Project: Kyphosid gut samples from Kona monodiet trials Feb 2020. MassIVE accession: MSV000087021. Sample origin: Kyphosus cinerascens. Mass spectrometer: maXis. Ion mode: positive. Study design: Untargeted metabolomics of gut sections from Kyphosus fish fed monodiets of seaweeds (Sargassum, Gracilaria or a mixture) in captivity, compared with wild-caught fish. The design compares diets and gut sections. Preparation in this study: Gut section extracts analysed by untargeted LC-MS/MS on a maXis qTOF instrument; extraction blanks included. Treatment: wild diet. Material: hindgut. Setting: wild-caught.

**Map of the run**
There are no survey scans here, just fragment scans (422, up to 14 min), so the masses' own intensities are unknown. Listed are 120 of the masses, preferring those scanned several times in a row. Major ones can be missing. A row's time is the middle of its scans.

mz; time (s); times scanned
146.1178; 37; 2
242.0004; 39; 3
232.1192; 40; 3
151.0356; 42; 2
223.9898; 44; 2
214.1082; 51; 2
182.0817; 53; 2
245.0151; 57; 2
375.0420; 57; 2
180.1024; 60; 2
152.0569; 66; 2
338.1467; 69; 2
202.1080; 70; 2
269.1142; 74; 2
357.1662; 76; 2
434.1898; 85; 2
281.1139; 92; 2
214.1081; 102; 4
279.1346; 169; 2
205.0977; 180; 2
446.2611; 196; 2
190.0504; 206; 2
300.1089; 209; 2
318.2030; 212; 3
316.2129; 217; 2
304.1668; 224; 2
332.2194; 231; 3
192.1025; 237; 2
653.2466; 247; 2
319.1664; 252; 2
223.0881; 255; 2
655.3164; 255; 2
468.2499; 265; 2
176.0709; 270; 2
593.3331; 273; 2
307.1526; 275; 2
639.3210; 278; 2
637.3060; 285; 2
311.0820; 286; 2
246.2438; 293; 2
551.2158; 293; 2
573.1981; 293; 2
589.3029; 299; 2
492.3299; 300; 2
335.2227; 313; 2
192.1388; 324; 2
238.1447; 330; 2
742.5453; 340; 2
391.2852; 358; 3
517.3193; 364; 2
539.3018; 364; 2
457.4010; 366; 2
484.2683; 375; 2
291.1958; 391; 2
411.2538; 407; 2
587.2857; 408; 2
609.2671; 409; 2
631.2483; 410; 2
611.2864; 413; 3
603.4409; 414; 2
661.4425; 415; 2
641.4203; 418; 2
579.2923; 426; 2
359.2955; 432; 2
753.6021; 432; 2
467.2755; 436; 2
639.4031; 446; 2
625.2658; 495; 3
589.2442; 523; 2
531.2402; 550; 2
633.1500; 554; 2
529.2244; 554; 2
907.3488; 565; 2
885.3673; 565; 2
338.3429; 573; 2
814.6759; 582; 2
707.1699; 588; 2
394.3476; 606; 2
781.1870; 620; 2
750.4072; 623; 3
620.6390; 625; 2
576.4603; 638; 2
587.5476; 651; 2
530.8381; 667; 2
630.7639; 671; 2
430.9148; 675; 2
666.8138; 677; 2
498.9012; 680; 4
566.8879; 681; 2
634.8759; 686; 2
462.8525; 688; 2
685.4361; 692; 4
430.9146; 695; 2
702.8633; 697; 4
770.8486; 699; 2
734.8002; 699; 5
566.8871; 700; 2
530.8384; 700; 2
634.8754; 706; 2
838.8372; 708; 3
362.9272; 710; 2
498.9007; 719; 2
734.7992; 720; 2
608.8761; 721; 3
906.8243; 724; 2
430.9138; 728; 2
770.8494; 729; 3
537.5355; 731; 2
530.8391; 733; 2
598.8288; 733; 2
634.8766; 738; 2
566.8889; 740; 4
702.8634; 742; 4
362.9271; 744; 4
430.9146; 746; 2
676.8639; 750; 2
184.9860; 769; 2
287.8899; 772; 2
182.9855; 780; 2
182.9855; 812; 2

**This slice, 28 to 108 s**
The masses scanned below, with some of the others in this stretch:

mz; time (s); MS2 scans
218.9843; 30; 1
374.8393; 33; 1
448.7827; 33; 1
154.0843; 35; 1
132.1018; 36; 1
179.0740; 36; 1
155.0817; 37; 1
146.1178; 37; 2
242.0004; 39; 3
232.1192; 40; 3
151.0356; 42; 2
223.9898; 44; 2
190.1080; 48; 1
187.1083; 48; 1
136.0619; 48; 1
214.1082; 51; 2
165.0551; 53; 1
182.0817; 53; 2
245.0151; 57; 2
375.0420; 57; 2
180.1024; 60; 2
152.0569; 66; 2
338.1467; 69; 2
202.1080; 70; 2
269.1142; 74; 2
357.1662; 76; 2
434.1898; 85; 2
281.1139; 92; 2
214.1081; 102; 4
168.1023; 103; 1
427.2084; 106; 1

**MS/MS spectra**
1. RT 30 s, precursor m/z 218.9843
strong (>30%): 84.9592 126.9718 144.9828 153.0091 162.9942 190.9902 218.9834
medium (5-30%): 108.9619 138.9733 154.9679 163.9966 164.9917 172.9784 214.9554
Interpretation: Reads as inorganic or metal-containing ion. Estimated probability 0.80.

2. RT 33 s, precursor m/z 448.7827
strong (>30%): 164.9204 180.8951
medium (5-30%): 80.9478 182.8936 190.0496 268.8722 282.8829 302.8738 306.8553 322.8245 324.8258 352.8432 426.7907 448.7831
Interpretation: Reads as inorganic or metal-containing ion. Estimated probability 0.80.

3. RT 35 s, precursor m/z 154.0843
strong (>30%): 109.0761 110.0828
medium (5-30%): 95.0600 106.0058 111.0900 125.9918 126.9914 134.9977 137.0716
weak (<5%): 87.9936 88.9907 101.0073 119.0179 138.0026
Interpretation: The ion is C6H13NNaO2+. This ion alone may not settle the call. Some main peaks are unassigned, so the spectrum may be mixed.

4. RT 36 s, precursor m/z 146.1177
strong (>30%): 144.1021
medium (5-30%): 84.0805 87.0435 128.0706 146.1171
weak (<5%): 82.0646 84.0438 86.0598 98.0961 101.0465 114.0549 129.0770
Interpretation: The ion is C7H16NO2+.

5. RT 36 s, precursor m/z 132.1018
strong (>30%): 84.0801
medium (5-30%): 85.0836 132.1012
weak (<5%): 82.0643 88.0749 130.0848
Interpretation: Ion C6H14NO2+, likely [M+H]+ of C6H13NO2; structure open. Estimated probability 0.96.
Chance of each structure for C6H13NO2 [M+H]+:
4-(2-Hydroxyethyl)morpholine, OCCN1CCOCC1 0.12
something else 0.88
Annotated peaks:
84.0801 = C5H10N+ (CH4O2 lost)
132.1012 = C6H14NO2+ precursor

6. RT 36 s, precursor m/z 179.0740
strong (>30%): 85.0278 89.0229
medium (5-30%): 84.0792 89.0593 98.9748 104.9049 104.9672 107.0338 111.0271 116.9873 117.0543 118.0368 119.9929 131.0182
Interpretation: Low-mass fragments fit 117.0543 C5H9O3+, 89.0593 C4H9O2+, 89.0229 C3H5O3+.

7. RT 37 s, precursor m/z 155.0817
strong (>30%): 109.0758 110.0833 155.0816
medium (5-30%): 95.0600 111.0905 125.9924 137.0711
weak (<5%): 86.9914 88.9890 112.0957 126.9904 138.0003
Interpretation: [M+NH4]+ of C7H7NO2; best candidate, uncertain: Trigonelline, C[n+]1cccc(C(=O)[O-])c1. This ion alone may not settle the call. Estimated probability 0.52.
Annotated peaks:
95.0600 = C5H7N2+ (C2H4O2 lost)
109.0758 = C6H9N2+ (CH2O2 lost)
137.0711 = C7H9N2O+ (H2O lost)
155.0816 = C7H11N2O2+ precursor

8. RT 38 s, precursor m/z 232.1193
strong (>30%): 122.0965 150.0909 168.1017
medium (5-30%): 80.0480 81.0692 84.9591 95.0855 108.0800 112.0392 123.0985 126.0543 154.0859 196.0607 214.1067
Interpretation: Ion C10H18NO5+, likely [M+H]+ of C10H17NO5; structure open. Estimated probability 0.97. Class: Carboxylic acids and derivatives.
Chance of each structure for C10H17NO5 [M+H]+:
CC(C)(O)C1CNC(C(=O)O)C1CC(=O)O 0.23
CC(C)C1(O)CNC(C(=O)O)C1CC(=O)O (in silico) 0.04
something else 0.73
Annotated peaks:
81.0692 = C6H9+
95.0855 = C7H11+
108.0800 = C7H10N+
112.0392 = C5H6NO2+
122.0965 = C8H12N+
126.0543 = C6H8NO2+
150.0909 = C9H12NO+
154.0859 = C8H12NO2+ (C2H6O3 lost)
168.1017 = C9H14NO2+ (CH2O2 + H2O lost)
214.1067 = C10H16NO4+ (H2O lost)

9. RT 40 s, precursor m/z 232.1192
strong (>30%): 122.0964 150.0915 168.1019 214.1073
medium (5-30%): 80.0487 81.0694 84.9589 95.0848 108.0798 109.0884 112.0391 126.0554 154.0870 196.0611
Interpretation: Ion C10H18NO5+, likely [M+H]+ of C10H17NO5; structure open. Estimated probability 0.97. Class: Carboxylic acids and derivatives.
Chance of each structure for C10H17NO5 [M+H]+:
CC(C)(O)C1CNC(C(=O)O)C1CC(=O)O 0.23
CC(C)C1(O)CNC(C(=O)O)C1CC(=O)O (in silico) 0.04
something else 0.73
Annotated peaks:
80.0487 = C5H6N+
81.0694 = C6H9+
95.0848 = C7H11+
108.0798 = C7H10N+
112.0391 = C5H6NO2+
122.0964 = C8H12N+
126.0554 = C6H8NO2+
150.0915 = C9H12NO+
154.0870 = C8H12NO2+ (C2H6O3 lost)
168.1019 = C9H14NO2+ (CH2O2 + H2O lost)
214.1073 = C10H16NO4+ (H2O lost)

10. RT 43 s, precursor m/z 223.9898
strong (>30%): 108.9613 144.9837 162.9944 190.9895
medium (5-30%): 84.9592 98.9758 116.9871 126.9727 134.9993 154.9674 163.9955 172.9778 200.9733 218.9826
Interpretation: Reads as inorganic or metal-containing ion. Estimated probability 0.80.

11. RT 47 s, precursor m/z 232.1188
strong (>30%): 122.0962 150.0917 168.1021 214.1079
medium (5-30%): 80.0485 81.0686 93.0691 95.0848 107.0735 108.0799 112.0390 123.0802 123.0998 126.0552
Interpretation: The ion is C10H18NO5+. Estimated probability 1.00. Class: Carboxylic acids and derivatives.
Annotated peaks:
80.0485 = C5H6N+
93.0691 = C7H9+
95.0848 = C7H11+
108.0799 = C7H10N+
112.0390 = C5H6NO2+
122.0962 = C8H12N+
123.0802 = C8H11O+
126.0552 = C6H8NO2+
150.0917 = C9H12NO+
168.1021 = C9H14NO2+ (CH2O2 + H2O lost)
214.1079 = C10H16NO4+ (H2O lost)

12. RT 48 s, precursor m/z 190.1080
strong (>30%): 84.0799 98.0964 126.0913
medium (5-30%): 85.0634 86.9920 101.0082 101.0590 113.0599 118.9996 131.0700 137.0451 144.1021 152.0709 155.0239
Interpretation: The ion is C8H16NO4+. Estimated probability 0.99.
Annotated peaks:
84.0799 = C5H10N+
98.0964 = C6H12N+ (C2H4O4 lost)
101.0590 = C5H9O2+ (C3H7NO2 lost)
113.0599 = C6H9O2+ (C2H7NO2 lost)
126.0913 = C7H12NO+ (CH2O2 + H2O lost)
131.0700 = C6H11O3+ (C2H5NO lost)
144.1021 = C7H14NO2+ (CH2O2 lost)

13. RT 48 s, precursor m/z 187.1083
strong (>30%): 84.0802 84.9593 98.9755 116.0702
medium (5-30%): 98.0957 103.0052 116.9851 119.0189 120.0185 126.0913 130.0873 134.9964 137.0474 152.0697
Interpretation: Ion C8H15N2O3+, likely [M+H]+ of C8H14N2O3; structure open. Estimated probability 0.84. Class: Carboxylic acids and derivatives.
Chance of each structure for C8H14N2O3 [M+H]+:
Alanyl-proline, CC(N)C(=O)N1CCCC1C(=O)O 0.11
2-(2,2,4-trimethyl-5-oxoimidazolidin-1-yl)acetic acid, CC1NC(C)(C)N(CC(=O)O)C1=O 0.03
something else 0.86
Annotated peaks:
84.0802 = C5H10N+
98.0957 = C6H12N+ (C2H3NO3 lost)
116.0702 = C5H10NO2+ (C3H5NO lost)
126.0913 = C7H12NO+ (CH3NO2 lost)
152.0697 = C8H10NO2+ (H2O + NH3 lost)

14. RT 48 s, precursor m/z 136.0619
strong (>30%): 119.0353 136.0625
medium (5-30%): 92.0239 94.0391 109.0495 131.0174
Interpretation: The ion is C5H6N5+. Estimated probability 1.00. Class: Imidazopyrimidines.
Annotated peaks:
92.0239 = C4H2N3+ (CH4N2 lost)
94.0391 = C4H4N3+ (CH2N2 lost)
119.0353 = C5H3N4+ (NH3 lost)
136.0625 = C5H6N5+ precursor

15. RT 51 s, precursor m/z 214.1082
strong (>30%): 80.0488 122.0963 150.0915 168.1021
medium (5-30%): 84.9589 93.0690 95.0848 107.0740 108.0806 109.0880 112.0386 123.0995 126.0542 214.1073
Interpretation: Tentative: kainic acid (C10H15NO4, [M+H]+), C=C(C)C1CNC(C(=O)O)C1CC(=O)O, or a close isomer. Compound class: Organic acids and derivatives / Carboxylic acids and derivatives.
Annotated peaks:
80.0488 = C5H6N+
93.0690 = C7H9+
95.0848 = C7H11+
108.0806 = C7H10N+
112.0386 = C5H6NO2+
122.0963 = C8H12N+ (C2H4O4 lost)
126.0542 = C6H8NO2+ (C4H8O2 lost)
150.0915 = C9H12NO+ (CH2O2 + H2O lost)
168.1021 = C9H14NO2+ (CH2O2 lost)
214.1073 = C10H16NO4+ precursor

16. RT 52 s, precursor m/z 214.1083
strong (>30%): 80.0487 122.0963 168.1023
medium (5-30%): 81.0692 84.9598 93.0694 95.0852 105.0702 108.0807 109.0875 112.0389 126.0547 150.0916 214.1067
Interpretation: Level 2: kainic acid | C10H15NO4 | [M+H]+ | C1(C(=O)O)NCC(C(=C)C)C1CC(=O)O. Compound class: Organic acids and derivatives > Carboxylic acids and derivatives.
Annotated peaks:
80.0487 = C5H6N+
81.0692 = C6H9+
93.0694 = C7H9+
95.0852 = C7H11+
105.0702 = C8H9+
108.0807 = C7H10N+
112.0389 = C5H6NO2+
122.0963 = C8H12N+ (C2H4O4 lost)
126.0547 = C6H8NO2+ (C4H8O2 lost)
150.0916 = C9H12NO+ (CH2O2 + H2O lost)
168.1023 = C9H14NO2+ (CH2O2 lost)
214.1067 = C10H16NO4+ precursor

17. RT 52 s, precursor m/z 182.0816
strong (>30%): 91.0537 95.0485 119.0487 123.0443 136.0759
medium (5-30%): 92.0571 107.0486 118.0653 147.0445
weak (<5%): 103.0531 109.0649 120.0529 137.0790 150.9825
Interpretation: C9H11NO3, seen as [M+H]+. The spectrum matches Tyrosine, C(c1ccc(O)cc1)C(N)C(=O)O (MSI level 2). Compound class: Carboxylic acids and derivatives.
Annotated peaks:
91.0537 = C7H7+ benzyl/tropylium
95.0485 = C6H7O+ (*c1ccc(O)cc1)
103.0531 = C8H7+ (CH5NO3 lost)
107.0486 = C7H7O+ hydroxybenzyl
109.0649 = C7H9O+ (*Cc1ccc(O)cc1)
118.0653 = C8H8N+ (CH2O2 + H2O lost)
119.0487 = C8H7O+ (CH5NO2 lost)
123.0443 = C7H7O2+ (C2H5NO lost)
136.0759 = C8H10NO+ tyrosine immonium
147.0445 = C9H7O2+ (H2O + NH3 lost)

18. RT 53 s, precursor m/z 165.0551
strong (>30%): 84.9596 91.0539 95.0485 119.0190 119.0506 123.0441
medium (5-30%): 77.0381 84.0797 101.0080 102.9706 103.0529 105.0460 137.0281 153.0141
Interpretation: Appears at about the same time as scan 17, and together they fit one molecule, C9H11NO3, as [M+H]+ there and [M+H-NH3]+ here. From this scan alone: Neutral losses: C2H2O to 123.0441, C2H2O3 to 91.0539. Low-mass fragments fit 123.0441 C7H7O2+, 91.0539 C7H7+, 77.0381 C6H5+. Commonly read as 91.0539 (benzyl or tropylium), though other structures fit.

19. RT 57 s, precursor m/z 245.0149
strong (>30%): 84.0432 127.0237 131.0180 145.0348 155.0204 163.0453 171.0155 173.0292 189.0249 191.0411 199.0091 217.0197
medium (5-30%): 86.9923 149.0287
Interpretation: Neutral losses: CO to 217.0197, CH2O2 to 199.0091.

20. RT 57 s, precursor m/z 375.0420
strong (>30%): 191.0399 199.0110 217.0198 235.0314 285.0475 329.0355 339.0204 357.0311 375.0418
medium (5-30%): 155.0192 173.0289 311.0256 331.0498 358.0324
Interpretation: Best formula C18H9F3N2O2S as [M+H]+; not identified further.
Annotated peaks:
199.0110 = C8H2F3N2O+
329.0355 = C17H8F3N2S+ (CH2O2 lost)
331.0498 = C17H10F3N2S+ (CO2 lost)
357.0311 = C18H8F3N2OS+ (H2O lost)
375.0418 = C18H10F3N2O2S+ precursor

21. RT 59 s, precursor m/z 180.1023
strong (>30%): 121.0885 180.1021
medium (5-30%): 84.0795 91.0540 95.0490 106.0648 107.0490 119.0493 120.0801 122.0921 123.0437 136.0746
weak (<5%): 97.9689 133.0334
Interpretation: Ion C10H14NO2+, likely [M+H]+ of C10H13NO2; structure open. Estimated probability 0.95. Class: Pyridines and derivatives.
Annotated peaks:
91.0540 = C7H7+ (C3H7NO2 lost)
95.0490 = C6H7O+ (C4H7NO lost)
106.0648 = C7H8N+ (C3H6O2 lost)
107.0490 = C7H7O+ (C3H7NO lost)
119.0493 = C8H7O+ (C2H7NO lost)
120.0801 = C8H10N+ (C2H4O2 lost)
121.0885 = C8H11N+•
123.0437 = C7H7O2+ (C3H7N lost)
136.0746 = C8H10NO+ (C2H4O lost)
180.1021 = C10H14NO2+ precursor

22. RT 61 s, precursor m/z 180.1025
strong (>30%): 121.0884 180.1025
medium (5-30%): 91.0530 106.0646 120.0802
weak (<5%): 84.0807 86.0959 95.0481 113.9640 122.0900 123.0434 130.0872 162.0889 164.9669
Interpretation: Ion C10H14NO2+, likely [M+H]+ of C10H13NO2; structure open. Estimated probability 0.96. Class: Pyridines and derivatives.
Annotated peaks:
106.0646 = C7H8N+ (C3H6O2 lost)
120.0802 = C8H10N+ (C2H4O2 lost)
121.0884 = C8H11N+•
180.1025 = C10H14NO2+ precursor

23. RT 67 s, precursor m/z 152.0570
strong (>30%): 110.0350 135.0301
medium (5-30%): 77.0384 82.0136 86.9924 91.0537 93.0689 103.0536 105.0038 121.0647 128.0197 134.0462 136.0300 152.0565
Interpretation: The ion is C5H6N5O+. This scan alone may not settle the call. Estimated probability 0.98.
Annotated peaks:
110.0350 = C4H4N3O+ (CH2N2 lost)
134.0462 = C5H4N5+ (H2O lost)
135.0301 = C5H3N4O+ (NH3 lost)
152.0565 = C5H6N5O+ precursor

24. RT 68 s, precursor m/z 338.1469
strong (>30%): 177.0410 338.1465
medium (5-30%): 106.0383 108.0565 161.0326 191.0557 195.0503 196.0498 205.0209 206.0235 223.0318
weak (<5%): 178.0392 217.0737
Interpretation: Ion C14H20N5O5+, likely [M+H]+ of C14H19N5O5; structure open. Estimated probability 0.74.
Annotated peaks:
177.0410 = C7H5N4O2+
191.0557 = C8H7N4O2+
195.0503 = C7H7N4O3+
196.0498 = C11H6N3O+
338.1465 = C14H20N5O5+ precursor

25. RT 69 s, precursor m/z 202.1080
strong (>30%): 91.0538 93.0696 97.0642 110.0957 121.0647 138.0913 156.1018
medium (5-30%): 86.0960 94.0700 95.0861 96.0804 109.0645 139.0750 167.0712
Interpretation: The ion is C9H16NO4+. Estimated probability 1.00. Class: Carboxylic acids and derivatives.
Annotated peaks:
86.0960 = C5H12N+
91.0538 = C7H7+
93.0696 = C7H9+
95.0861 = C7H11+
96.0804 = C6H10N+
97.0642 = C6H9O+
109.0645 = C7H9O+ (C2H7NO3 lost)
110.0957 = C7H12N+ (C2H4O4 lost)
121.0647 = C8H9O+
138.0913 = C8H12NO+ (CH2O2 + H2O lost)
139.0750 = C8H11O2+ (CH5NO2 lost)
156.1018 = C8H14NO2+ (CH2O2 lost)

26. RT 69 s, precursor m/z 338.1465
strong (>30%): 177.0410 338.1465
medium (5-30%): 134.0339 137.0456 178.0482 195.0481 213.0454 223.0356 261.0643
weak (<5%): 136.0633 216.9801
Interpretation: Ion C14H20N5O5+, likely [M+H]+ of C14H19N5O5; structure open. Estimated probability 1.00.
Annotated peaks:
134.0339 = C6H4N3O+
137.0456 = C5H5N4O+
177.0410 = C7H5N4O2+
223.0356 = C9H7N2O5+
338.1465 = C14H20N5O5+ precursor

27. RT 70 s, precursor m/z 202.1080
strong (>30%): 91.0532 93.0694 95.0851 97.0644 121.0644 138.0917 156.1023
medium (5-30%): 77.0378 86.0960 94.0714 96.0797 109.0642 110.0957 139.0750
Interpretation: The ion is C9H16NO4+. Estimated probability 1.00. Class: Carboxylic acids and derivatives.
Annotated peaks:
77.0378 = C6H5+
86.0960 = C5H12N+
91.0532 = C7H7+
93.0694 = C7H9+
95.0851 = C7H11+
97.0644 = C6H9O+
109.0642 = C7H9O+ (C2H7NO3 lost)
110.0957 = C7H12N+ (C2H4O4 lost)
121.0644 = C8H9O+
138.0917 = C8H12NO+ (CH2O2 + H2O lost)
139.0750 = C8H11O2+ (CH5NO2 lost)
156.1023 = C8H14NO2+ (CH2O2 lost)

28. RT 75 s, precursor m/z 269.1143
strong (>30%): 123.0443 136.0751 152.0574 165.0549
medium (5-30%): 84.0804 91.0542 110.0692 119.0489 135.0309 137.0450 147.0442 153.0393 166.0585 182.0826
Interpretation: Tentatively Ser-Tyr, NC(CO)C(=O)NC(Cc1ccc(O)cc1)C(=O)O or a related isomer (C12H16N2O5, [M+H]+). Estimated probability 0.57. Class: Carboxylic acids and derivatives.
Annotated peaks:
84.0804 = C5H10N+
91.0542 = C7H7+
119.0489 = C8H7O+
123.0443 = C7H7O2+
135.0309 = C7H5NO2+•
136.0751 = C8H10NO+
137.0450 = C4H9O5+
147.0442 = C9H7O2+
152.0574 = C7H8N2O2+•
165.0549 = C9H9O3+

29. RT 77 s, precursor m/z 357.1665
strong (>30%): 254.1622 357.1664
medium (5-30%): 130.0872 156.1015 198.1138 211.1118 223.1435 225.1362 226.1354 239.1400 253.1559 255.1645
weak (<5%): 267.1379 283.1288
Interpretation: Low-mass fragments fit 156.1015 C8H14NO2+.

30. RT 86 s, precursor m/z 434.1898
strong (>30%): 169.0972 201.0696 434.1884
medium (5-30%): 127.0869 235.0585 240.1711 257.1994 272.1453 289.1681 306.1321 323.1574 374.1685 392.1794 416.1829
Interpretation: Ion C17H32N5O4S2+, likely [M+H]+ of C17H31N5O4S2; structure open. Estimated probability 0.83. Class: Carboxylic acids and derivatives.
Annotated peaks:
127.0869 = C6H11N2O+
169.0972 = C8H13N2O2+
235.0585 = C10H9N3O4+•
240.1711 = C12H22N3O2+
289.1681 = C12H25N4O2S+
323.1574 = C12H27N4O2S2+
374.1685 = C15H28N5O2S2+ (C2H4O2 lost)
434.1884 = C17H32N5O4S2+ precursor

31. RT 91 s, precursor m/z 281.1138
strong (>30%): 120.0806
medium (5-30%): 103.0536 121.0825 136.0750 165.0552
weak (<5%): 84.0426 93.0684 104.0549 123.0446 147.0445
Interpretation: Ion C13H17N2O5+, likely [M+H]+ of C13H16N2O5; structure open. Estimated probability 0.73.
Chance of each structure for C13H16N2O5 [M+H]+:
H-phe-asp-oh, NC(Cc1ccccc1)C(=O)NC(CC(=O)O)C(=O)O 0.46
something else 0.54
Annotated peaks:
103.0536 = C8H7+
120.0806 = C8H10N+
136.0750 = C8H10NO+
165.0552 = C9H9O3+

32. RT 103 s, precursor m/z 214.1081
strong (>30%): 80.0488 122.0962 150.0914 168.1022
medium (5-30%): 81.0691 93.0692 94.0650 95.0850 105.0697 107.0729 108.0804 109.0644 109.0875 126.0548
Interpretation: [M+H]+ of kainic acid (C10H15NO4); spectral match. C=C(C)C1CNC(C(=O)O)C1CC(=O)O.
Annotated peaks:
80.0488 = C5H6N+
81.0691 = C6H9+
93.0692 = C7H9+
94.0650 = C6H8N+
95.0850 = C7H11+
105.0697 = C8H9+
108.0804 = C7H10N+
109.0644 = C7H9O+
122.0962 = C8H12N+ (C2H4O4 lost)
126.0548 = C6H8NO2+ (C4H8O2 lost)
150.0914 = C9H12NO+ (CH2O2 + H2O lost)
168.1022 = C9H14NO2+ (CH2O2 lost)

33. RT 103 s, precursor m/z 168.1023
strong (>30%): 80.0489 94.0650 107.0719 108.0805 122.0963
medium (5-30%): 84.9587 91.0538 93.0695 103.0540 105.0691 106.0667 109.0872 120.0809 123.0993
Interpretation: The ion is C9H14NO2+. May be an in-source fragment. Estimated probability 1.00.
Annotated peaks:
80.0489 = C5H6N+ (C4H8O2 lost)
91.0538 = C7H7+ (C2H7NO2 lost)
93.0695 = C7H9+ (C2H5NO2 lost)
94.0650 = C6H8N+ (C3H6O2 lost)
103.0540 = C8H7+
105.0691 = C8H9+ (CH5NO2 lost)
107.0719 = C7H9N+•
108.0805 = C7H10N+ (C2H4O2 lost)
120.0809 = C8H10N+ (CH4O2 lost)
122.0963 = C8H12N+ (CH2O2 lost)

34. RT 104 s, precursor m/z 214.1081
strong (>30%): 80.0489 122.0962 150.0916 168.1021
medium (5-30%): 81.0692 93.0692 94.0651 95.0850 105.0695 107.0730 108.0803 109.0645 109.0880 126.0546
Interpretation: kainic acid, C10H15NO4, [M+H]+, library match (level 2). SMILES O=C(O)C1NCC(C(=C)C)C1CC(=O)O.
Annotated peaks:
80.0489 = C5H6N+
81.0692 = C6H9+
93.0692 = C7H9+
94.0651 = C6H8N+
95.0850 = C7H11+
105.0695 = C8H9+
108.0803 = C7H10N+
109.0645 = C7H9O+
122.0962 = C8H12N+ (C2H4O4 lost)
126.0546 = C6H8NO2+ (C4H8O2 lost)
150.0916 = C9H12NO+ (CH2O2 + H2O lost)
168.1021 = C9H14NO2+ (CH2O2 lost)

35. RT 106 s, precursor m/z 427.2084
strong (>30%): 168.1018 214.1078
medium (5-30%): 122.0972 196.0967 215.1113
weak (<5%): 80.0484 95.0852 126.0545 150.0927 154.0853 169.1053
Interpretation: Appears at about the same time as scan 32, and together they fit one molecule, C10H15NO4, as [M+H]+ there and [2M+H]+ here. That would make the ion C20H31N2O8+.
Annotated peaks:
122.0972 = C8H12N+
168.1018 = C9H14NO2+
196.0967 = C10H14NO3+
214.1078 = C10H16NO4+

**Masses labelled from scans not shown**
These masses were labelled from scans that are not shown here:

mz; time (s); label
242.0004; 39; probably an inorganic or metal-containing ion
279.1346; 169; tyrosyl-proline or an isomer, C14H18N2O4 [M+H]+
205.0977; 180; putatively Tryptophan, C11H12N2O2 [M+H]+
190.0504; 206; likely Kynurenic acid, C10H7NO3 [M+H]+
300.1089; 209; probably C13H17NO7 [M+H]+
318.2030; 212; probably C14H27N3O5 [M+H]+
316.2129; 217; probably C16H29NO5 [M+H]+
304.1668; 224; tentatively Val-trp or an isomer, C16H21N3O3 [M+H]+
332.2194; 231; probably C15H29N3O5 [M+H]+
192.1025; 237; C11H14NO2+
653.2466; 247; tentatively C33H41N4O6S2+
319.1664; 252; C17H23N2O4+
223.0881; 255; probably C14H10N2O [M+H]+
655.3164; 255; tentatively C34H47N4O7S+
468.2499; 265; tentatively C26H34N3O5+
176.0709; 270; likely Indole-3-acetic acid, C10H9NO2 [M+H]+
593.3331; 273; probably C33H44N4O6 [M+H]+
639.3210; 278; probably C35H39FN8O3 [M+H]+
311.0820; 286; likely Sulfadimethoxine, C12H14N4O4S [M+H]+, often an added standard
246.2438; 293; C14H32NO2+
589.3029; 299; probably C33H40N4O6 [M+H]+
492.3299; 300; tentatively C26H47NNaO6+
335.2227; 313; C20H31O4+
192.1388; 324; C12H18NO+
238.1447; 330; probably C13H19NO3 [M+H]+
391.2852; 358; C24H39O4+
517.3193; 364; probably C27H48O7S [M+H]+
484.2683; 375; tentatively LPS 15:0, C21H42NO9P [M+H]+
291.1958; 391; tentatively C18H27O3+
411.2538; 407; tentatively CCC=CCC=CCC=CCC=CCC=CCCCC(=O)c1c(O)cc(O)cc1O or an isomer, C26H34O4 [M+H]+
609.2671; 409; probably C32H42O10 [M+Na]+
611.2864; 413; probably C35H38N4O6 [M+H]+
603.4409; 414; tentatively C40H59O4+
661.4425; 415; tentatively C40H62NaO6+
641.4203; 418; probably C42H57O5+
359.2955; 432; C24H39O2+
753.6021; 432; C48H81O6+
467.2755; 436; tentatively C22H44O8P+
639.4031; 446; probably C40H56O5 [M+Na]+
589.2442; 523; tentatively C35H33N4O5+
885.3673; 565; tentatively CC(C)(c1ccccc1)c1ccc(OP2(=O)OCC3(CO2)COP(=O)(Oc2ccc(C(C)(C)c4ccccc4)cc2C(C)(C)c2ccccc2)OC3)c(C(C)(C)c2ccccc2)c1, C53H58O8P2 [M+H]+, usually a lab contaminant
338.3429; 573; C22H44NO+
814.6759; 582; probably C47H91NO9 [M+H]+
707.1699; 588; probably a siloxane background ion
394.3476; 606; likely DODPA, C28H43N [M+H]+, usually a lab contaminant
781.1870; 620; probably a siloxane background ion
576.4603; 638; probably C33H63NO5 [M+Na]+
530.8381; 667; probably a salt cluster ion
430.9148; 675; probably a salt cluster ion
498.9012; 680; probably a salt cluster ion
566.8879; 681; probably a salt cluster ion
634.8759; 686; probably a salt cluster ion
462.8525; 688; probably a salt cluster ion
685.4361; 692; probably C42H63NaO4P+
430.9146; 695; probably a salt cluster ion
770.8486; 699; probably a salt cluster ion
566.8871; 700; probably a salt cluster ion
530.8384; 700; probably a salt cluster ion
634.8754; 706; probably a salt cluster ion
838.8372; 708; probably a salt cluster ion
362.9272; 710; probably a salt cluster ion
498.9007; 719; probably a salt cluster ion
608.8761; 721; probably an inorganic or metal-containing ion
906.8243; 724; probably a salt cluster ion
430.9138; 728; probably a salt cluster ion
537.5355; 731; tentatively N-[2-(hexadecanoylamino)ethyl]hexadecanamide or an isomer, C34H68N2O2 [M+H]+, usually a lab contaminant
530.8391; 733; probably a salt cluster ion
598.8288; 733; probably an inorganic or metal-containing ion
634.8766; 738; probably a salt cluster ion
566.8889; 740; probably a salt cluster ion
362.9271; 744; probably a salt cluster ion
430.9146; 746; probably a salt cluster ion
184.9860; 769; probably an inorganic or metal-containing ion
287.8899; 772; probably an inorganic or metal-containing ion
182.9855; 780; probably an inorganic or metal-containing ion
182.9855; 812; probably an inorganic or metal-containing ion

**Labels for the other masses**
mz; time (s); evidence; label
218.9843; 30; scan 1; probably an inorganic or metal-containing ion
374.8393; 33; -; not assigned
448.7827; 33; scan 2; probably an inorganic or metal-containing ion
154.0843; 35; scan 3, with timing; probably [M+Na]+ of the molecule that gives 132.1018 (C6H13NO2)
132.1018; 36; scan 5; probably C6H13NO2 [M+H]+
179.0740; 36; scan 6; not assigned
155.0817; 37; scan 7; tentatively Trigonelline, C7H7NO2 [M+NH4]+
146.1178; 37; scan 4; probably C7H16NO2+
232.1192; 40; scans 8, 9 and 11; probably C10H17NO5 [M+H]+
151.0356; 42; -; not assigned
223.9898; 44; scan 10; probably an inorganic or metal-containing ion
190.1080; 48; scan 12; C8H16NO4+
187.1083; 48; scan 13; probably C8H14N2O3 [M+H]+
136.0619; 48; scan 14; C5H6N5+
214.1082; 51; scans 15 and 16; putatively kainic acid, C10H15NO4 [M+H]+
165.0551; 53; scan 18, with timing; probably [M+H-NH3]+ of the molecule that gives 182.0817 (putatively Tyrosine)
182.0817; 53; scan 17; putatively Tyrosine, C9H11NO3 [M+H]+
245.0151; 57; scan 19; not assigned
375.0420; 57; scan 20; probably C18H9F3N2O2S [M+H]+
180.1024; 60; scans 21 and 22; probably C10H13NO2 [M+H]+
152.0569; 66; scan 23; probably C5H6N5O+
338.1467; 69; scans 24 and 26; probably C14H19N5O5 [M+H]+
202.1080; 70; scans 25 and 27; C9H16NO4+
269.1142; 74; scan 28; tentatively Ser-Tyr or an isomer, C12H16N2O5 [M+H]+
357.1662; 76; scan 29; not assigned
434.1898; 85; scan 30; probably C17H31N5O4S2 [M+H]+
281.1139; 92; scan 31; probably C13H16N2O5 [M+H]+
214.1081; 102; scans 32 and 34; putatively kainic acid, C10H15NO4 [M+H]+
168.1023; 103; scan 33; C9H14NO2+
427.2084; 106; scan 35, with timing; probably [2M+H]+ of the molecule that gives 214.1081 (putatively kainic acid)
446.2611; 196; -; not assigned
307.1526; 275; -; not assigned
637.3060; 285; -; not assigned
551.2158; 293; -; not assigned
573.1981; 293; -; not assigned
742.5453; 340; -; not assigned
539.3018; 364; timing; probably [M+Na]+ of the molecule that gives 517.3193 (C27H48O7S)
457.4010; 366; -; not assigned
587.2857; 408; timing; probably [M+H]+ of the molecule that gives 609.2671 (C32H42O10)
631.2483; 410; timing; probably [M+2Na-H]+ of the molecule that gives 609.2671 (C32H42O10)
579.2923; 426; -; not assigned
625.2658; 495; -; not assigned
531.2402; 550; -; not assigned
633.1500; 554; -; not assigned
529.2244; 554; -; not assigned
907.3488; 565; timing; probably [M+Na]+ of the molecule that gives 885.3673 (C53H58O8P2), usually a lab contaminant
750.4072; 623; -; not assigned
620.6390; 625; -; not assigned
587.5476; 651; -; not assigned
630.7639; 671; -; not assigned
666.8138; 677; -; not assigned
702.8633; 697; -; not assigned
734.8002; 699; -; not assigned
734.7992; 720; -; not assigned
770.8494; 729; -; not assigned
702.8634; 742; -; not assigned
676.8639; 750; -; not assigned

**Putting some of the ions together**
- At 36 s, 2 masses probably come from one molecule, C6H13NO2: 132.1018 [M+H]+ and 154.0843 [M+Na]+.
- At 53 s, 2 masses probably come from one molecule, putatively Tyrosine (C9H11NO3): 182.0817 [M+H]+ and 165.0551 [M+H-NH3]+.
- At 102 s, 2 masses probably come from one molecule, putatively kainic acid (C10H15NO4): 214.1081 [M+H]+ and 427.2084 [2M+H]+.
- At 364 s, 2 masses probably come from one molecule, C27H48O7S: 517.3193 [M+H]+ and 539.3018 [M+Na]+.
- At 409 s, 3 masses probably come from one molecule, C32H42O10: 609.2671 [M+Na]+, 587.2857 [M+H]+ and 631.2483 [M+2Na-H]+.
- At 565 s, 2 masses probably come from one molecule, tentatively CC(C)(c1ccccc1)c1ccc(OP2(=O)OCC3(CO2)COP(=O)(Oc2ccc(C(C)(C)c4ccccc4)cc2C(C)(C)c2ccccc2)OC3)c(C(C)(C)c2ccccc2)c1 (C53H58O8P2), usually a lab contaminant: 885.3673 [M+H]+ and 907.3488 [M+Na]+.